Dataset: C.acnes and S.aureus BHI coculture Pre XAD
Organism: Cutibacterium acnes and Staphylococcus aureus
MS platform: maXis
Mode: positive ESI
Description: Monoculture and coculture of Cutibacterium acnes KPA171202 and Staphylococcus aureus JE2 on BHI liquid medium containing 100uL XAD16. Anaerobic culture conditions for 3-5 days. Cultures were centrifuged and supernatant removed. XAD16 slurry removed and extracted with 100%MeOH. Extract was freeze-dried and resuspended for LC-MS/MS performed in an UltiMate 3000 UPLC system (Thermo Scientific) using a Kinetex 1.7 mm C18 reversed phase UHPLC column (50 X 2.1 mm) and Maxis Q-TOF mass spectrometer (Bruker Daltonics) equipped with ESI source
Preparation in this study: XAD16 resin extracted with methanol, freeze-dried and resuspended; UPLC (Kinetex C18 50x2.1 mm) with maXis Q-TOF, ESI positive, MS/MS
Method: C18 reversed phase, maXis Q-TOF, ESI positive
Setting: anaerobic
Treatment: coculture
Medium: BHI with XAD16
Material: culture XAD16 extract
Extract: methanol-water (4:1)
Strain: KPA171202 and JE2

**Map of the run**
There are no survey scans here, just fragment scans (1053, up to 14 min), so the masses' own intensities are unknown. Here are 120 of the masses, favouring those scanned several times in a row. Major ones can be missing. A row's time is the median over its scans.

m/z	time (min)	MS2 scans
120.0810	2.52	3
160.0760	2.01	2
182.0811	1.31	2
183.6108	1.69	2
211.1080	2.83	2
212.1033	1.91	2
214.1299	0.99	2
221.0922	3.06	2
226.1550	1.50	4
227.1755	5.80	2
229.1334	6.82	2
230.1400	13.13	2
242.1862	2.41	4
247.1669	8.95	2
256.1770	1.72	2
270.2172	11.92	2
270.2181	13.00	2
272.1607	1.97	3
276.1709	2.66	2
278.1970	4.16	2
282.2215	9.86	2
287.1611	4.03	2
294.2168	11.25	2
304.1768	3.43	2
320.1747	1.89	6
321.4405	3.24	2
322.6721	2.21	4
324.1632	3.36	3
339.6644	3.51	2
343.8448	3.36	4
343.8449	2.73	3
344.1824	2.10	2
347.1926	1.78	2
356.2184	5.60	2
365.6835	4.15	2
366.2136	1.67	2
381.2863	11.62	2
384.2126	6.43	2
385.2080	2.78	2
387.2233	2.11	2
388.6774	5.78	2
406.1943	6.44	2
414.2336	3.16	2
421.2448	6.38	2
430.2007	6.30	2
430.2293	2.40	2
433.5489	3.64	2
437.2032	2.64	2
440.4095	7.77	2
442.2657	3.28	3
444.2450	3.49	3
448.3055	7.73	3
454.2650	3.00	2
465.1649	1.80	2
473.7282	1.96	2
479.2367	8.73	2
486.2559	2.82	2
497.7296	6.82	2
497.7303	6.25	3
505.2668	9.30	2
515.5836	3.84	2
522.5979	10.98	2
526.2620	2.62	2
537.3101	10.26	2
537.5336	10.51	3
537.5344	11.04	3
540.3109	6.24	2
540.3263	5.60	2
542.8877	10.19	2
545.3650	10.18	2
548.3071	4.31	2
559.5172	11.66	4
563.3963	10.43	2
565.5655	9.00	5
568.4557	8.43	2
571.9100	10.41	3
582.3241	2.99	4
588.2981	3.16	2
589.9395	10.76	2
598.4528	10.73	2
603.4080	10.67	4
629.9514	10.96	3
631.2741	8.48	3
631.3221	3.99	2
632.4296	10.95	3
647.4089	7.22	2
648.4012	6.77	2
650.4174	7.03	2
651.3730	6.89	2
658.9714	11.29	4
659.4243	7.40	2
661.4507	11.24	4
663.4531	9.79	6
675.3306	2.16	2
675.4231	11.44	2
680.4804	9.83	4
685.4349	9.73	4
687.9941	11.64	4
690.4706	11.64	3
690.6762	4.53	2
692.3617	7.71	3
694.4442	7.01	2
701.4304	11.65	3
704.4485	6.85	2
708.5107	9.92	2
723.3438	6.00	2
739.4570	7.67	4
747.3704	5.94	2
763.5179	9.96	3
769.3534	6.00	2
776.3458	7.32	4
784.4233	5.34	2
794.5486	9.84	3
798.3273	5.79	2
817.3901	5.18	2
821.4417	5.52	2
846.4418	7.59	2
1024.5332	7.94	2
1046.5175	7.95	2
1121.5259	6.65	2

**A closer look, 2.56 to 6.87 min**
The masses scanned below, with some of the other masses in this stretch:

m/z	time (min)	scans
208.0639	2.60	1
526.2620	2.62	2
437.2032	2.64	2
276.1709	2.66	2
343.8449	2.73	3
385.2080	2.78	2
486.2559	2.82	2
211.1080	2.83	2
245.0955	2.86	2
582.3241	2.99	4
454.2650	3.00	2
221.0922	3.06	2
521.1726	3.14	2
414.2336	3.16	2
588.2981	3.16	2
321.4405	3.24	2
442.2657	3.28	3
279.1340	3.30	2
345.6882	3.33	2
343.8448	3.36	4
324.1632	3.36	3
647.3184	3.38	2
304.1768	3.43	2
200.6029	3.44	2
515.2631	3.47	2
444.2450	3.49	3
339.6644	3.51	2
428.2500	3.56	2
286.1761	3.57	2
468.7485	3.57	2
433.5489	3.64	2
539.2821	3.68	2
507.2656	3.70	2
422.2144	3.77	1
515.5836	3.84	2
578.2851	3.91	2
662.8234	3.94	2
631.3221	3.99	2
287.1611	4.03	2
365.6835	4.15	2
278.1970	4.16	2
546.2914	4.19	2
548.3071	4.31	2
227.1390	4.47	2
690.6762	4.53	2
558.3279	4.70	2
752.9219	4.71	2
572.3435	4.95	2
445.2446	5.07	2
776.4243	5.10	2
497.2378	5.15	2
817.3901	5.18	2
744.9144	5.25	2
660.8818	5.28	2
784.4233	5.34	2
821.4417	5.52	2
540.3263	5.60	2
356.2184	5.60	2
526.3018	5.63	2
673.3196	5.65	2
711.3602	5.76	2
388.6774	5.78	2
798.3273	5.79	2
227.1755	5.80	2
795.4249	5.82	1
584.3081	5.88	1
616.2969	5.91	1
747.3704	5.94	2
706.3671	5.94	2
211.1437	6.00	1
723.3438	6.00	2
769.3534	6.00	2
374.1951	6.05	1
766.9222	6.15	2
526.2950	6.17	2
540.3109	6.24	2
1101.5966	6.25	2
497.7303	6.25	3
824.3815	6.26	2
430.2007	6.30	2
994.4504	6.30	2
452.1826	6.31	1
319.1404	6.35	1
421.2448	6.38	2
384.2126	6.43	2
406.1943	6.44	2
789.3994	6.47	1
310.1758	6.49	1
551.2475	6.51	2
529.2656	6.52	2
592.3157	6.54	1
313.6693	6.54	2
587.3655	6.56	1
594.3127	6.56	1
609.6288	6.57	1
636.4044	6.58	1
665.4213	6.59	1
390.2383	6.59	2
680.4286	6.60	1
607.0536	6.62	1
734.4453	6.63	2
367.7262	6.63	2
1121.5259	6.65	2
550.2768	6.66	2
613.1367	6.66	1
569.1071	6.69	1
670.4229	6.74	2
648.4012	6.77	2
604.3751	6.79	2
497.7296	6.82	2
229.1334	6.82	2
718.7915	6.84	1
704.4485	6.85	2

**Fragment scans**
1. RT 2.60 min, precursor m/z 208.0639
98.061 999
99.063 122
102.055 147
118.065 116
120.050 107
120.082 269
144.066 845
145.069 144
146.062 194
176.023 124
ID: Ion formula probably C7H14NO4S+. The call may need more than this one scan.

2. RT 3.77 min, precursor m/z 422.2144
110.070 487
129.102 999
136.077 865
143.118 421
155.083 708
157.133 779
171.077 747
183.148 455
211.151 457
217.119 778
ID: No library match. No formula scored well. Small ions: 143.118 C7H15N2O+, 136.077 C8H10NO+. Often a marker: 136.077 (tyrosine immonium); isomers are possible.

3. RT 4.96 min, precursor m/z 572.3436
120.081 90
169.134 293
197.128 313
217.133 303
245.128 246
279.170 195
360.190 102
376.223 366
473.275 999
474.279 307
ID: [M+H]+ of C30H45N5O6; a weak lead is CC(C)CC(NC(=O)C(Cc1ccccc1)NC(=O)C1CCCN1C(=O)C1CCCN1C(=O)C(N)C(C)C)C(=O)O or something close to it. Likely class: Polypeptides.
Annotated peaks: 120.081 C8H10N+ | 169.134 C9H17N2O+ | 197.128 C10H17N2O2+ | 217.133 C13H17N2O+ | 245.128 C14H17N2O2+ | 279.170 C15H23N2O3+ | 360.190 C19H26N3O4+ | 376.223 C20H30N3O4+ | 473.275 C25H37N4O5+ (C5H9NO lost)

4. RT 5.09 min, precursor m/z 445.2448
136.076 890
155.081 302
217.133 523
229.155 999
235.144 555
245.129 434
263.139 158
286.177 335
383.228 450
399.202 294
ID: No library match. Tentative formulas, best first: C23H33N4O5+ 0.17. Precursor loses C2H6O to 399.202. Small ions: 136.076 C8H10NO+. Often a marker: 136.076 (tyrosine immonium); isomers are possible.

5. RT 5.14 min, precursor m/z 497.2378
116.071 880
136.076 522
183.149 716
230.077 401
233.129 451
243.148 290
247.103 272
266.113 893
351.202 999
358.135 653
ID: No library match. No formula scored well. Small ions: 116.071 C5H10NO2+.

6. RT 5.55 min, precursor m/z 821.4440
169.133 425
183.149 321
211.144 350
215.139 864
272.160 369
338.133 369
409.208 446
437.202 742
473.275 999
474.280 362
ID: Likely formula C38H60N8O12 ([M+H]+, ion C38H61N8O12+). This scan alone may not settle the call.
Annotated peaks: 183.149 C10H19N2O+ | 211.144 C11H19N2O2+ | 215.139 C10H19N2O3+ | 272.160 C12H22N3O4+
Possible structures for C38H60N8O12 [M+H]+ (probability): 0.14 CC(C)CC(NC(=O)C(NC(=O)C1CCCN1C(=O)C(CCC(=O)O)NC(=O)C1CCC(=O)N1)C(C)C)C(=O)NCC(=O)N1CCCC1C(=O)NC(C(=O)O)C(C)C (in silico) | 0.86 something else

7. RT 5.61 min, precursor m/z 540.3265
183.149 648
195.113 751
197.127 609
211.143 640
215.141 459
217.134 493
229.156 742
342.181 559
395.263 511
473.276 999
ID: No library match. No formula scored well.

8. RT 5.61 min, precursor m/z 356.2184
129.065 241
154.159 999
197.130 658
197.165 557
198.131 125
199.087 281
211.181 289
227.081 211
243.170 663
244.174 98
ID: Likely formula C17H29N3O5 ([M+H]+, ion C17H30N3O5+). This scan alone may not settle the call.
Annotated peaks: 154.159 C10H20N+ | 197.130 C10H17N2O2+ | 197.165 C11H21N2O+ | 211.181 C12H23N2O+ | 243.170 C12H23N2O3+

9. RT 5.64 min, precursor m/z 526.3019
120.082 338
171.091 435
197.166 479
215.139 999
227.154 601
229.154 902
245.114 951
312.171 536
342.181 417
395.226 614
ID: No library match. No formula scored well. Small ions: 171.091 C11H11N2+.

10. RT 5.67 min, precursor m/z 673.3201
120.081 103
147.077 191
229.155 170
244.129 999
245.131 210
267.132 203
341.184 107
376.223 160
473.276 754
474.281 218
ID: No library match. No formula scored well. Small ions: 147.077 C5H11N2O3+, 120.081 C8H10N+.

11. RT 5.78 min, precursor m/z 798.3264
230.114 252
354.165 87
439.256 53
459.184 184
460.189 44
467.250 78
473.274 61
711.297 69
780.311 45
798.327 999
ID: Likely formula C35H49N7O13 ([M+Na]+, ion C35H49N7NaO13+). Another ion of the same compound would help confirm this.

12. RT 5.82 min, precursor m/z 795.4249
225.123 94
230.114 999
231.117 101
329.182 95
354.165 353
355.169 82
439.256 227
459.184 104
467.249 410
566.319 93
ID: Likely formula C36H58N8O12 ([M+H]+, ion C36H59N8O12+).
Annotated peaks: 225.123 C11H17N2O3+ | 230.114 C9H16N3O4+ | 354.165 C16H24N3O6+ | 459.184 C17H27N6O9+
Possible structures for C36H58N8O12 [M+H]+ (probability): 0.08 CCC(C)C(NC(=O)C(CCC(=O)O)NC(=O)C(CC(C)C)NC(=O)C1CCC(=O)N1)C(=O)NC(C(=O)N1CCCC1C(=O)NC(CC(N)=O)C(=O)O)C(C)C (in silico) | 0.03 CCC(C)C(NC(=O)C1CCC(=O)N1)C(=O)NC(CCC(=O)O)C(=O)NC(C(=O)NC(C(=O)N1CCCC1C(=O)NC(CC(N)=O)C(=O)O)C(C)C)C(C)CC (in silico) | 0.89 something else

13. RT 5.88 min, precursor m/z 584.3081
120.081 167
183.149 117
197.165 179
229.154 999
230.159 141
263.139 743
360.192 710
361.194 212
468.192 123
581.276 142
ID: Ion formula probably C30H42N5O7+.
Annotated peaks: 120.081 C8H10N+ | 183.149 C10H19N2O+ | 197.165 C11H21N2O+ | 229.154 C11H21N2O3+ | 263.139 C14H19N2O3+ | 360.192 C19H26N3O4+ | 468.192 C25H28N2O7+•

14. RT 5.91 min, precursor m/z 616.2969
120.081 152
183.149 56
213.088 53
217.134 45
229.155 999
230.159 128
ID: Likely formula C30H41N5O9 ([M+H]+, ion C30H42N5O9+).
Annotated peaks: 120.081 C8H10N+ | 183.149 C10H19N2O+ | 213.088 C9H13N2O4+ | 217.134 C13H17N2O+ | 229.155 C11H21N2O3+
Possible structures for C30H41N5O9 [M+H]+ (probability): 0.07 CCC(C)C(NC(=O)C1CCCN1C(=O)C(Cc1ccccc1)NC(=O)C(CCC(=O)O)NC(=O)C1CCC(=O)N1)C(=O)O (in silico) | 0.04 CC(C)CC(NC(=O)C1CCCN1C(=O)C(Cc1ccccc1)NC(=O)C(CCC(=O)O)NC(=O)C1CCC(=O)N1)C(=O)O (in silico) | 0.89 something else

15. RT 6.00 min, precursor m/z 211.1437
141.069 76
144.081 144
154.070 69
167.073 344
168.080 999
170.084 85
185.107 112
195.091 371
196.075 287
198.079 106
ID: Ion formula probably C11H19N2O2+. The call may need more than this one scan. Much of the strong signal is not assigned to this ion.

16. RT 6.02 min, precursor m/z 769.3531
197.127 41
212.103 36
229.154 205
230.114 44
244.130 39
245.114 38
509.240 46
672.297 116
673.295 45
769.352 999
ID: Likely formula C39H50N6O9 ([M+Na]+, ion C39H50N6NaO9+). Another ion of the same compound would help confirm this.
Annotated peaks: 212.103 C9H14N3O3+ | 230.114 C9H16N3O4+ | 769.352 C39H50N6NaO9+ precursor

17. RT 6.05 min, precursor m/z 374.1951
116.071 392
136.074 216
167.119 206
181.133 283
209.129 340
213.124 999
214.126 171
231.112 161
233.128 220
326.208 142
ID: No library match. No formula scored well. Small ions: 167.119 C9H15N2O+, 116.071 C5H10NO2+.

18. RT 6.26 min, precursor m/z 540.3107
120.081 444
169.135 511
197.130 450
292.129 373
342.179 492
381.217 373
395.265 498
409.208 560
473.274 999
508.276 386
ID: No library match. No formula scored well. Small ions: 169.135 C9H17N2O+, 120.081 C8H10N+. Often a marker: 120.081 (phenylalanine immonium); isomers are possible.

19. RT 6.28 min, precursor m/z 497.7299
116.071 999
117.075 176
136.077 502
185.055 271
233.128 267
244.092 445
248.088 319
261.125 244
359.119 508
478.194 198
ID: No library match. No formula scored well. Small ions: 136.077 C8H10NO+, 116.071 C5H10NO2+. Often a marker: 136.077 (tyrosine immonium); isomers are possible.

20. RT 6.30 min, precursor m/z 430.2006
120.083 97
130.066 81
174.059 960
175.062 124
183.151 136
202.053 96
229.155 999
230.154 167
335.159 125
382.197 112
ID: Ion formula probably C19H32N3O6S+. Likely class: Carboxylic acids and derivatives.
Annotated peaks: 130.066 C9H8N+ | 174.059 C7H12NO2S+ | 202.053 C8H12NO3S+ | 229.155 C11H21N2O3+ | 230.154 C15H20NO+ | 335.159 C17H23N2O5+ | 382.197 C18H28N3O6+ (CH4S lost)

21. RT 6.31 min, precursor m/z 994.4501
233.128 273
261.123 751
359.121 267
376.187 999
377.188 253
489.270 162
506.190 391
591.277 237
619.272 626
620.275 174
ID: Ion formula probably C47H64N9O15+.
Annotated peaks: 233.128 C13H17N2O2+ | 261.123 C14H17N2O3+

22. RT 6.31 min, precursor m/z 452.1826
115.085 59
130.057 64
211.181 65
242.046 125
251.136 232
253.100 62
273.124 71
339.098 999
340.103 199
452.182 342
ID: Likely formula C19H31N3O6S ([M+Na]+, ion C19H31N3NaO6S+). Likely class: Carboxylic acids and derivatives. This scan alone may not settle the call.
Annotated peaks: 211.181 C12H23N2O+ | 251.136 C11H20N2NaO3+ | 339.098 C13H20N2NaO5S+ | 452.182 C19H31N3NaO6S+ precursor

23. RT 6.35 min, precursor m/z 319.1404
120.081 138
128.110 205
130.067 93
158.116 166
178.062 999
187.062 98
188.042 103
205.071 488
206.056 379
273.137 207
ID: Likely formula C15H18N4O4 ([M+H]+, ion C15H19N4O4+). Likely class: Carboxylic acids and derivatives. This scan alone may not settle the call.
Annotated peaks: 120.081 C8H10N+ | 178.062 C8H8N3O2+ | 187.062 C9H7N4O+ | 205.071 C9H9N4O2+ | 206.056 C9H8N3O3+

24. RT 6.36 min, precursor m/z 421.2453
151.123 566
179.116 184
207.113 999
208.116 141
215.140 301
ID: Likely formula C21H32N4O5 ([M+H]+, ion C21H33N4O5+). Likely class: Carboxylic acids and derivatives.
Annotated peaks: 151.123 C9H15N2+ | 207.113 C11H15N2O2+ | 215.140 C10H19N2O3+

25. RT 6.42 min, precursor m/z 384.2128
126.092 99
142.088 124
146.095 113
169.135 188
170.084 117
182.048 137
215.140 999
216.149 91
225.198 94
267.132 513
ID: Ion formula probably C18H30N3O6+.
Annotated peaks: 126.092 C7H12NO+ | 170.084 C11H10N2+• | 182.048 C11H6N2O+• | 215.140 C10H19N2O3+ | 216.149 C13H18N3+

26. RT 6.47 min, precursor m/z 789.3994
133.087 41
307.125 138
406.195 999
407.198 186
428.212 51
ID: Ion formula probably C36H58N6NaO12+.
Annotated peaks: 133.087 C6H13O3+

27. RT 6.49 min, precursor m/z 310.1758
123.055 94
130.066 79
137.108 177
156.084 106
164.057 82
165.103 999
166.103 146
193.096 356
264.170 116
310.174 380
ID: Likely formula C15H23N3O4 ([M+H]+, ion C15H24N3O4+). Likely class: Carboxylic acids and derivatives.
Annotated peaks: 123.055 C6H7N2O+ | 130.066 C9H8N+ | 137.108 C8H13N2+ | 165.103 C9H13N2O+ | 264.170 C14H22N3O2+ (CH2O2 lost) | 310.174 C15H24N3O4+ precursor

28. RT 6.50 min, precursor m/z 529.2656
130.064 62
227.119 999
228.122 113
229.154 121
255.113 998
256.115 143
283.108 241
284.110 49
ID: Ion formula probably C27H37N4O7+. Another ion of the same compound would help confirm this.
Annotated peaks: 227.119 C14H15N2O+ | 229.154 C11H21N2O3+ | 255.113 C15H15N2O2+ | 283.108 C16H15N2O3+

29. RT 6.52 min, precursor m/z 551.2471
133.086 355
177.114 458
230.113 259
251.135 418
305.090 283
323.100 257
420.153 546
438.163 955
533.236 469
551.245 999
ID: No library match. Tentative formulas, best first: C30H33F2N4O4+ 0.25; C27H34F3N4O5+ 0.11. Precursor loses H2O to 533.236.

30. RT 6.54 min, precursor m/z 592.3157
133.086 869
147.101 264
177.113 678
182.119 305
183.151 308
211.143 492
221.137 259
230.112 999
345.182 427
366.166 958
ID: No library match. No formula scored well. Small ions: 133.086 C6H13O3+. Often a marker: 133.086 (polyethylene glycol unit); isomers are possible.

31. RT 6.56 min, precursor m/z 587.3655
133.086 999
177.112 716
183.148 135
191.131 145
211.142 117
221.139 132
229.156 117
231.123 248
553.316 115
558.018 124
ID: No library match. No formula scored well. Small ions: 133.086 C6H13O3+. Often a marker: 133.086 (polyethylene glycol unit); isomers are possible.

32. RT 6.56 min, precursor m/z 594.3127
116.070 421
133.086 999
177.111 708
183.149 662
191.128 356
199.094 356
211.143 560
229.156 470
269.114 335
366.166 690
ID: Likely formula C28H43N5O9 ([M+H]+, ion C28H44N5O9+).
Annotated peaks: 116.070 C5H10NO2+ | 133.086 C6H13O3+ | 183.149 C10H19N2O+ | 191.128 C9H19O4+ | 199.094 C5H15N2O6+ | 211.143 C9H17N5O+• | 229.156 C11H21N2O3+ | 269.114 C12H17N2O5+ | 366.166 C17H24N3O6+

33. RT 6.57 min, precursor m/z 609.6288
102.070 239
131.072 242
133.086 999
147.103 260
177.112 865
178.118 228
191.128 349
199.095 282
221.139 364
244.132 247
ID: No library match. No formula scored well. Small ions: 133.086 C6H13O3+. Often a marker: 133.086 (polyethylene glycol unit); isomers are possible.

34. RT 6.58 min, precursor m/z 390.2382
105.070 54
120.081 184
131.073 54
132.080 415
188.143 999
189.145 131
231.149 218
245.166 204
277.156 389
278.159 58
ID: Ion formula probably C21H32N3O4+.
Annotated peaks: 105.070 C8H9+ | 120.081 C8H10N+ | 132.080 C9H10N+ | 188.143 C13H18N+ | 231.149 C14H19N2O+ | 245.166 C15H21N2O+ | 277.156 C15H21N2O3+

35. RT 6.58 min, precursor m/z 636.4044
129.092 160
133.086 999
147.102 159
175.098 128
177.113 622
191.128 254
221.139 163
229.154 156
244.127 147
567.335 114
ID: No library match. Tentative formulas, best first: C34H58N3O6S+ 0.10. Small ions: 147.102 C7H15O3+, 129.092 C7H13O2+.

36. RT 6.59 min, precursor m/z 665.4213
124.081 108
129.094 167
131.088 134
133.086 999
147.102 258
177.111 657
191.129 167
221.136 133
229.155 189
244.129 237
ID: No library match. No formula scored well. Small ions: 147.102 C7H15O3+, 133.086 C6H13O3+. Often a marker: 133.086 (polyethylene glycol unit); isomers are possible.

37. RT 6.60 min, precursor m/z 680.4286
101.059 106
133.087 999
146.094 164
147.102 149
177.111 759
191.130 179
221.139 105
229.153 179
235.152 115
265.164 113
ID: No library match. No formula scored well. Small ions: 147.102 C7H15O3+, 133.087 C6H13O3+. Often a marker: 133.087 (polyethylene glycol unit); isomers are possible.

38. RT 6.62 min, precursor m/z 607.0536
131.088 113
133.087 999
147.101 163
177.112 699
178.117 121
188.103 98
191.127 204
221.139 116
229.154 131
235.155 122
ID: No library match. No formula scored well. Small ions: 133.087 C6H13O3+. Often a marker: 133.087 (polyethylene glycol unit); isomers are possible.

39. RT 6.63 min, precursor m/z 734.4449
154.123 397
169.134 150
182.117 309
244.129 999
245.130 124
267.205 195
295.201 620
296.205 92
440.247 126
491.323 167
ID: Likely formula C36H59N7O9 ([M+H]+, ion C36H60N7O9+).
Annotated peaks: 154.123 C9H16NO+ | 169.134 C9H17N2O+ | 182.117 C10H16NO2+ | 244.129 C10H18N3O4+ | 267.205 C13H25N5O+• | 440.247 C15H34N7O8+

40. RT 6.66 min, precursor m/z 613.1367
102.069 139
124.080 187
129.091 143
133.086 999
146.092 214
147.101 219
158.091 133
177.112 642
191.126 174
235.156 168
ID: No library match. No formula scored well. Small ions: 146.092 C5H12N3O2+, 133.086 C6H13O3+, 129.091 C7H13O2+. Often a marker: 133.086 (polyethylene glycol unit); isomers are possible.

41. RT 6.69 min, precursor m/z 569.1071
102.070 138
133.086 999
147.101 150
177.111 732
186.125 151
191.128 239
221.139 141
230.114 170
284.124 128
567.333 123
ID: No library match. No formula scored well.

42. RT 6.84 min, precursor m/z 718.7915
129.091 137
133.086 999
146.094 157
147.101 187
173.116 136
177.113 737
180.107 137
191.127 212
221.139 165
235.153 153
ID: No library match. No formula scored well.

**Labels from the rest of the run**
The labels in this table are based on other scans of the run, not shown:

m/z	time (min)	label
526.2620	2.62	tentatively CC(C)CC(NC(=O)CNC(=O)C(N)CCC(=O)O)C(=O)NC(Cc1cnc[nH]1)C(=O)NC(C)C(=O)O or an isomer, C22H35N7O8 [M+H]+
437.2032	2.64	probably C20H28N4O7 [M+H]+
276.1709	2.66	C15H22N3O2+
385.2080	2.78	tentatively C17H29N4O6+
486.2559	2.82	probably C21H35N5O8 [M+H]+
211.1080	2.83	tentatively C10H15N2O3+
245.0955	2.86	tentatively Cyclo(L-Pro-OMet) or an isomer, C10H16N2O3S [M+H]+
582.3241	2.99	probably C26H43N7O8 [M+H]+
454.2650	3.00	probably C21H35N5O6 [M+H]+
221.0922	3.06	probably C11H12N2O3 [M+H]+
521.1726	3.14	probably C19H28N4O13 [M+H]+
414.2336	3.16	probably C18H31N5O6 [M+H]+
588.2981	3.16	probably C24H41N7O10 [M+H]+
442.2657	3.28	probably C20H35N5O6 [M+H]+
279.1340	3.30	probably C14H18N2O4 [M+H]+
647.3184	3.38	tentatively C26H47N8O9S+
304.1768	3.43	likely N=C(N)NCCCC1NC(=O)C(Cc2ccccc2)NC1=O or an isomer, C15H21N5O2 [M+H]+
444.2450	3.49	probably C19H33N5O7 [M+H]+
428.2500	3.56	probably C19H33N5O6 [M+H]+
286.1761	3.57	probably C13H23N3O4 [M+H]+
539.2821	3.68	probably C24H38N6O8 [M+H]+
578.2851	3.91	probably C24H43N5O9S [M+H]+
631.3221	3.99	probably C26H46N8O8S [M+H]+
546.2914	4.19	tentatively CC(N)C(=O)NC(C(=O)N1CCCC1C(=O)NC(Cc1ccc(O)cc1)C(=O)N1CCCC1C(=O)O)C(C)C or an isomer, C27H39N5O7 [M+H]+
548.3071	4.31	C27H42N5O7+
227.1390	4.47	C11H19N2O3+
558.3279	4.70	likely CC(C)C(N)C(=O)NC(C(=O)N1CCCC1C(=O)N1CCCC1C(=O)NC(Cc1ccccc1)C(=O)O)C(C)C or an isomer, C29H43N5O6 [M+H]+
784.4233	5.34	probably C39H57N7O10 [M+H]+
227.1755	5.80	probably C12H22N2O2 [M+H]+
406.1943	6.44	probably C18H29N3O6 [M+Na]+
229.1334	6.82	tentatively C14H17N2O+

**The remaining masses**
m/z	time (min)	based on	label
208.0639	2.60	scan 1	tentatively C7H14NO4S+
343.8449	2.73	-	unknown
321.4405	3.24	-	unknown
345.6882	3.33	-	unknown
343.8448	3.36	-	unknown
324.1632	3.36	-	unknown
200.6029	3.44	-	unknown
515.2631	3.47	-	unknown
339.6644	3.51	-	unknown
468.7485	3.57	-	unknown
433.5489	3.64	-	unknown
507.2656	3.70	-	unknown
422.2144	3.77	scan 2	unknown
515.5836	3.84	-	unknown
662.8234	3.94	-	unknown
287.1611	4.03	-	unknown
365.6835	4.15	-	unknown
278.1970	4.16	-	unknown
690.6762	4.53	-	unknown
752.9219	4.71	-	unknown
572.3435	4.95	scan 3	tentatively CC(C)CC(NC(=O)C(Cc1ccccc1)NC(=O)C1CCCN1C(=O)C1CCCN1C(=O)C(N)C(C)C)C(=O)O or an isomer, C30H45N5O6 [M+H]+
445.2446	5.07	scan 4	unknown
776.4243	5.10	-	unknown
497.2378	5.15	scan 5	unknown
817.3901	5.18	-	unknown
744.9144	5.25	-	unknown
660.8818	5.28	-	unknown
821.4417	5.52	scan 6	probably C38H60N8O12 [M+H]+
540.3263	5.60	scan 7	unknown
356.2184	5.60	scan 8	probably C17H29N3O5 [M+H]+
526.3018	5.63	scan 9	unknown
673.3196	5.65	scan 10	unknown
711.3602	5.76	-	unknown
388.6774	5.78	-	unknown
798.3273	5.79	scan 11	probably C35H49N7O13 [M+Na]+
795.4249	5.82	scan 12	probably C36H58N8O12 [M+H]+
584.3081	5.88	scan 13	tentatively C30H42N5O7+
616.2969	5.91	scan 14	probably C30H41N5O9 [M+H]+
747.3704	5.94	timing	probably [M+H]+ of the molecule that gives 769.3534 (C39H50N6O9)
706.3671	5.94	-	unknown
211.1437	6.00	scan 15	tentatively C11H19N2O2+ (the spectrum may be mixed)
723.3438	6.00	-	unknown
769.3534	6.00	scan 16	probably C39H50N6O9 [M+Na]+
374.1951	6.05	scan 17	unknown
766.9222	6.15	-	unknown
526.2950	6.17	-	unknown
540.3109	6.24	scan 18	unknown
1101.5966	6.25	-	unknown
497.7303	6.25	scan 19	unknown
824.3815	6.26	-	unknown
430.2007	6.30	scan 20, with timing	probably [M+H]+ of the molecule that gives 452.1826 (C19H31N3O6S)
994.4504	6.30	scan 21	tentatively C47H64N9O15+
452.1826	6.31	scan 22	probably C19H31N3O6S [M+Na]+
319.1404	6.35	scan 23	probably C15H18N4O4 [M+H]+
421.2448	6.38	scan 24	probably C21H32N4O5 [M+H]+
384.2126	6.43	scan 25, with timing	probably [M+H]+ of the molecule that gives 406.1943 (C18H29N3O6)
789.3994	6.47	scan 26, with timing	probably [2M+Na]+ of the molecule that gives 406.1943 (C18H29N3O6)
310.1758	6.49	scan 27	probably C15H23N3O4 [M+H]+
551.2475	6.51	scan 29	unknown
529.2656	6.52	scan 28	tentatively C27H37N4O7+
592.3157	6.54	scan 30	unknown
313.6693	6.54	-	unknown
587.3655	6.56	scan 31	unknown
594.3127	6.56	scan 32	probably C28H43N5O9 [M+H]+
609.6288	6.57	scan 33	unknown
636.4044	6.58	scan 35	unknown
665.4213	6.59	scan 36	unknown
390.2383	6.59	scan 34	tentatively C21H32N3O4+
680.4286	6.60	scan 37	unknown
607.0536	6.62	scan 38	unknown
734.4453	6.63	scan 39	probably C36H59N7O9 [M+H]+
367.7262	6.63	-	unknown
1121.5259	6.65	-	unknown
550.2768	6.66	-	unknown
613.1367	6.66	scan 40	unknown
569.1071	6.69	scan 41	unknown
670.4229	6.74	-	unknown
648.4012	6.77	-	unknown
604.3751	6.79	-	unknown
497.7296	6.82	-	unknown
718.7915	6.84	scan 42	unknown
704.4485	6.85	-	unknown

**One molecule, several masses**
- At 6.00 min, 2 masses probably come from one molecule, C39H50N6O9: 769.3534 [M+Na]+ and 747.3704 [M+H]+.
- At 6.31 min, 2 masses probably come from one molecule, C19H31N3O6S: 452.1826 [M+Na]+ and 430.2007 [M+H]+.
- At 6.44 min, 3 masses probably come from one molecule, C18H29N3O6: 406.1943 [M+Na]+, 384.2126 [M+H]+ and 789.3994 [2M+Na]+.